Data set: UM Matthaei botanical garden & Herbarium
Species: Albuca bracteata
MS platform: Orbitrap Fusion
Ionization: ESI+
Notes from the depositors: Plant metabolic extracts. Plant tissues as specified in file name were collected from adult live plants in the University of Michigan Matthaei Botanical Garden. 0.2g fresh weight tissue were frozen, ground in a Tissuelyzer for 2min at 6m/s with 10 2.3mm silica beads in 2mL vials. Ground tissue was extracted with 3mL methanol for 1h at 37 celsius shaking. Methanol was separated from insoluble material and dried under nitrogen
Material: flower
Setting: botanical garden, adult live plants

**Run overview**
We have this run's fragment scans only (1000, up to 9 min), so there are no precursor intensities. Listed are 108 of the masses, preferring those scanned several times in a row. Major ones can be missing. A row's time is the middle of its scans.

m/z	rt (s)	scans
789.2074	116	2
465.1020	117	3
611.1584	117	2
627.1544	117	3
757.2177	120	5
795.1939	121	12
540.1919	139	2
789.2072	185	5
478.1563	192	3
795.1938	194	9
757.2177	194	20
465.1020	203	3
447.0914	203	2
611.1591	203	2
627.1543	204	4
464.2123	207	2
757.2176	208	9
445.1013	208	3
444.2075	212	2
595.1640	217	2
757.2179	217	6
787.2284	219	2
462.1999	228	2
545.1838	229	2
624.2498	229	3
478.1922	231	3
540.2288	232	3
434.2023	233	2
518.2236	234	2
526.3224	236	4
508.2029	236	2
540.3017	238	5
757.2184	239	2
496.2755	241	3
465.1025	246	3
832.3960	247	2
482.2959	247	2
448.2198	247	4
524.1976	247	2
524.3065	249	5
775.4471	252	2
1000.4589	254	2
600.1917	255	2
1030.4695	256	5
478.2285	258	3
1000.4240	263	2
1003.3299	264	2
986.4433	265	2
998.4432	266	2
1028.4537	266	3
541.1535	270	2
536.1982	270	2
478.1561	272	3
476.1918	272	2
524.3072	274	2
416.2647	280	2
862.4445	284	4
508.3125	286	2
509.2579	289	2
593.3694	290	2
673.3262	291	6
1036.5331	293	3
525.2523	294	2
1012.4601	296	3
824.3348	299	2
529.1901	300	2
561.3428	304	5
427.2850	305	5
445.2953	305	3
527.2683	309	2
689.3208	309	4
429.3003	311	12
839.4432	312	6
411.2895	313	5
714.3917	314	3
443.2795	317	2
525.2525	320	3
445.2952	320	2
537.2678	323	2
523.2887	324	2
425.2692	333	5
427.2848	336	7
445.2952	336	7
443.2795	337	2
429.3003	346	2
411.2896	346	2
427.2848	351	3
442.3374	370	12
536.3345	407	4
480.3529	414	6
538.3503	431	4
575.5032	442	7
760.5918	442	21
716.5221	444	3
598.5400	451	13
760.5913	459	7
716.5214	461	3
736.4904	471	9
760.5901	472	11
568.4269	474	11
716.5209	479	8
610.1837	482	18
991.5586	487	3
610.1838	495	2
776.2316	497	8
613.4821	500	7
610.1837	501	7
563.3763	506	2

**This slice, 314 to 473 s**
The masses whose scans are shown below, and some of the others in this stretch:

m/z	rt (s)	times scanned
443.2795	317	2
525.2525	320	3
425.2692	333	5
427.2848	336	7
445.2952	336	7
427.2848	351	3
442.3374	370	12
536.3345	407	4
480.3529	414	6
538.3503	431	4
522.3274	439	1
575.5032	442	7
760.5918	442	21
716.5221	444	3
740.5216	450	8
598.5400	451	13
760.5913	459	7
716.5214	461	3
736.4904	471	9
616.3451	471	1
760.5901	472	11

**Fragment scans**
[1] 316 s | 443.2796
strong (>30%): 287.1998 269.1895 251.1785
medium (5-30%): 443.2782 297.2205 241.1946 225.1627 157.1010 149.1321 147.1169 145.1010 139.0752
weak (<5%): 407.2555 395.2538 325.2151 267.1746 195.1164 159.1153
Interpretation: Ion C27H39O5+, likely [M+H]+ of C27H38O5; structure open.
Candidates for C27H38O5 [M+H]+, with the chance of each:
  C=C1COC2(OC3CC4C5CC=C6CC(O)CC(O)C6(C)C5CCC4(C)C3C2C)C(=O)C1 (in silico) 0.11
  other 0.89
Peak assignments:
  139.0752 C8H11O2+
  145.1010 C11H13+
  147.1169 C11H15+
  149.1321 C11H17+
  157.1010 C12H13+
  195.1164 C15H15+
  241.1946 C18H25+
  251.1785 C19H23+ (C8H16O5 lost)
  267.1746 C19H23O+ (C8H16O4 lost)
  269.1895 C19H25O+ (C8H14O4 lost)
  287.1998 C19H27O2+ (C8H12O3 lost)
  297.2205 C21H29O+ (C6H10O4 lost)
  325.2151 C22H29O2+ (C5H10O3 lost)
  443.2782 precursor

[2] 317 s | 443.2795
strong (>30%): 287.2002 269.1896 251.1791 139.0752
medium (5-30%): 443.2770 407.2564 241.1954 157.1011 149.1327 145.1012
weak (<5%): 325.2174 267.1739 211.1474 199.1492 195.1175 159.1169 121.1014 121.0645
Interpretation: Ion C27H39O5+, likely [M+H]+ of C27H38O5; structure open.
Candidates for C27H38O5 [M+H]+, with the chance of each:
  C=C1COC2(OC3CC4C5CC=C6CC(O)CC(O)C6(C)C5CCC4(C)C3C2C)C(=O)C1 (in silico) 0.11
  other 0.89
Peak assignments:
  121.0645 C8H9O+
  139.0752 C8H11O2+
  145.1012 C11H13+
  149.1327 C11H17+
  157.1011 C12H13+
  195.1175 C15H15+
  241.1954 C18H25+
  251.1791 C19H23+ (C8H16O5 lost)
  269.1896 C19H25O+ (C8H14O4 lost)
  287.2002 C19H27O2+ (C8H12O3 lost)
  407.2564 C27H35O3+ (2 H2O lost)
  443.2770 precursor

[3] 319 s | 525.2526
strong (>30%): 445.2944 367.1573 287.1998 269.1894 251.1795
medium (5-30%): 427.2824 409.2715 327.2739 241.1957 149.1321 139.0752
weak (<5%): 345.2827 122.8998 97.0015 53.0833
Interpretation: Tentative composition C26H38NO10+. What was isolated is the M+1 isotope of that ion.

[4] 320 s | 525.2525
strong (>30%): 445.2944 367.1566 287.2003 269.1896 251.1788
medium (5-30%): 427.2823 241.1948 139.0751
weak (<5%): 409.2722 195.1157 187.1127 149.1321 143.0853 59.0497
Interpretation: Tentative formulas, best first: C27H41O8S+ 0.12. Mass differences fit SO3 to 445.2944.

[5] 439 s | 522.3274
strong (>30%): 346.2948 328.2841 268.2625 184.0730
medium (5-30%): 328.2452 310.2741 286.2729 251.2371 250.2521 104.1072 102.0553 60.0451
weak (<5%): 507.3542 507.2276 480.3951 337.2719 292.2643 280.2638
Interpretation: Mass differences fit C6H8O6 to 346.2948. Small ions: 104.1072 C5H14NO+, 102.0553 C4H8NO2+, 60.0451 C2H6NO+.

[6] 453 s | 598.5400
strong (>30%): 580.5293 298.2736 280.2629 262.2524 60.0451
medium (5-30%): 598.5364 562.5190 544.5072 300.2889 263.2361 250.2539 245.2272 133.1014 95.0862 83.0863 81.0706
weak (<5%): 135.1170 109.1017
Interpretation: Ion formula C36H72NO5+; adduct and structure open.
Peak assignments:
  60.0451 C2H6NO+
  81.0706 C6H9+
  83.0863 C6H11+
  95.0862 C7H11+
  109.1017 C8H13+
  133.1014 C10H13+
  135.1170 C10H15+
  245.2272 C18H29+
  250.2539 C17H32N+
  262.2524 C18H32N+
  263.2361 C18H31O+
  280.2629 C18H34NO+
  298.2736 C18H36NO2+
  300.2889 C18H38NO2+
  562.5190 C36H68NO3+ (2 H2O lost)
  580.5293 C36H70NO4+ (H2O lost)
  598.5364 precursor

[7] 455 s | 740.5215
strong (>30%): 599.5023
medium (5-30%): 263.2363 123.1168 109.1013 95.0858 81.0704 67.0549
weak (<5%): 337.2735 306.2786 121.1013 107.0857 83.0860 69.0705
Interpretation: phosphatidylethanolamine; PE 36:4; C41H74NO8P; [M+H]+.
Peak assignments:
  67.0549 C5H7+
  81.0704 C6H9+
  95.0858 C7H11+
  109.1013 C8H13+
  123.1168 C9H15+
  263.2363 C18H31O+
  306.2786 C20H36NO+
  599.5023 C39H67O4+ (C2H8NO4P lost)

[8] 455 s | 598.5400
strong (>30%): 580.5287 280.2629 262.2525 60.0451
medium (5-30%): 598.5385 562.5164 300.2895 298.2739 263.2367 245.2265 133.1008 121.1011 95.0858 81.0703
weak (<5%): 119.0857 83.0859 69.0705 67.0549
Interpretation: Ion formula C36H72NO5+; adduct and structure open.
Peak assignments:
  60.0451 C2H6NO+
  67.0549 C5H7+
  69.0705 C5H9+
  81.0703 C6H9+
  83.0859 C6H11+
  95.0858 C7H11+
  119.0857 C9H11+
  121.1011 C9H13+
  133.1008 C10H13+
  245.2265 C18H29+
  262.2525 C18H32N+
  263.2367 C18H31O+
  280.2629 C18H34NO+
  298.2739 C18H36NO2+
  300.2895 C18H38NO2+
  580.5287 C36H70NO4+ (H2O lost)
  598.5385 precursor

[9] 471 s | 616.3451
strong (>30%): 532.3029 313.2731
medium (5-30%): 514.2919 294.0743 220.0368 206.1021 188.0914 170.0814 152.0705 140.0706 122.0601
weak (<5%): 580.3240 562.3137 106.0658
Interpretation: Ion C27H55NO12P+, likely [M+H]+ of C27H54NO12P; structure open.
Candidates for C27H54NO12P [M+H]+, with the chance of each:
  CCCCCCCCCCCCCCCC(=O)OCC(O)COP(=O)(O)OCCNCC1(O)OCC(O)C(O)C1O 0.41
  CCCCCCCCCCCCCCCC(=O)OC(CO)COP(=O)(O)OCCNCC1(O)OCC(O)C(O)C1O 0.13
  other 0.46
Peak assignments:
  122.0601 C7H8NO+
  140.0706 C7H10NO2+
  152.0705 C8H10NO2+
  170.0814 C8H12NO3+
  188.0914 C8H14NO4+
  206.1021 C8H16NO5+
  220.0368 C7H11NO5P+
  294.0743 C10H17NO7P+
  313.2731 C19H37O3+
  514.2919 C26H45NO7P+
  532.3029 C26H47NO8P+
  562.3137 C27H49NO9P+ (3 H2O lost)
  580.3240 C27H51NO10P+ (2 H2O lost)

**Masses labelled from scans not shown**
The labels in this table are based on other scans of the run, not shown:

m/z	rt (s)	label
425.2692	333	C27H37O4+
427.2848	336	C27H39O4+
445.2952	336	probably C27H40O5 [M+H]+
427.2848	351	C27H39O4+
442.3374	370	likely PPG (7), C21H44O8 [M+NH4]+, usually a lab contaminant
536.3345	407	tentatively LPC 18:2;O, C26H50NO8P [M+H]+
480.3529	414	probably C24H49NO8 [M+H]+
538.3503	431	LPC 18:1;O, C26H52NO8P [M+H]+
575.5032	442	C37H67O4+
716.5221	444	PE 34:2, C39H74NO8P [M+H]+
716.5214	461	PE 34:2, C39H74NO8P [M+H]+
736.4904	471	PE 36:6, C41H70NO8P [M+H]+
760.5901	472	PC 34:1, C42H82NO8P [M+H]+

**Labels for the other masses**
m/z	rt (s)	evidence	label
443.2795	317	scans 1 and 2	probably C27H38O5 [M+H]+
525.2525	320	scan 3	perhaps an isotope peak of C26H38NO10+
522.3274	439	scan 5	no label
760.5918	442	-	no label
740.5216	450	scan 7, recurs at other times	PE 36:4, C41H74NO8P [M+H]+ (perhaps background, or a peak's tail)
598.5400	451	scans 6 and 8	C36H72NO5+
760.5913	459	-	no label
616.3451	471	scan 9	probably C27H54NO12P [M+H]+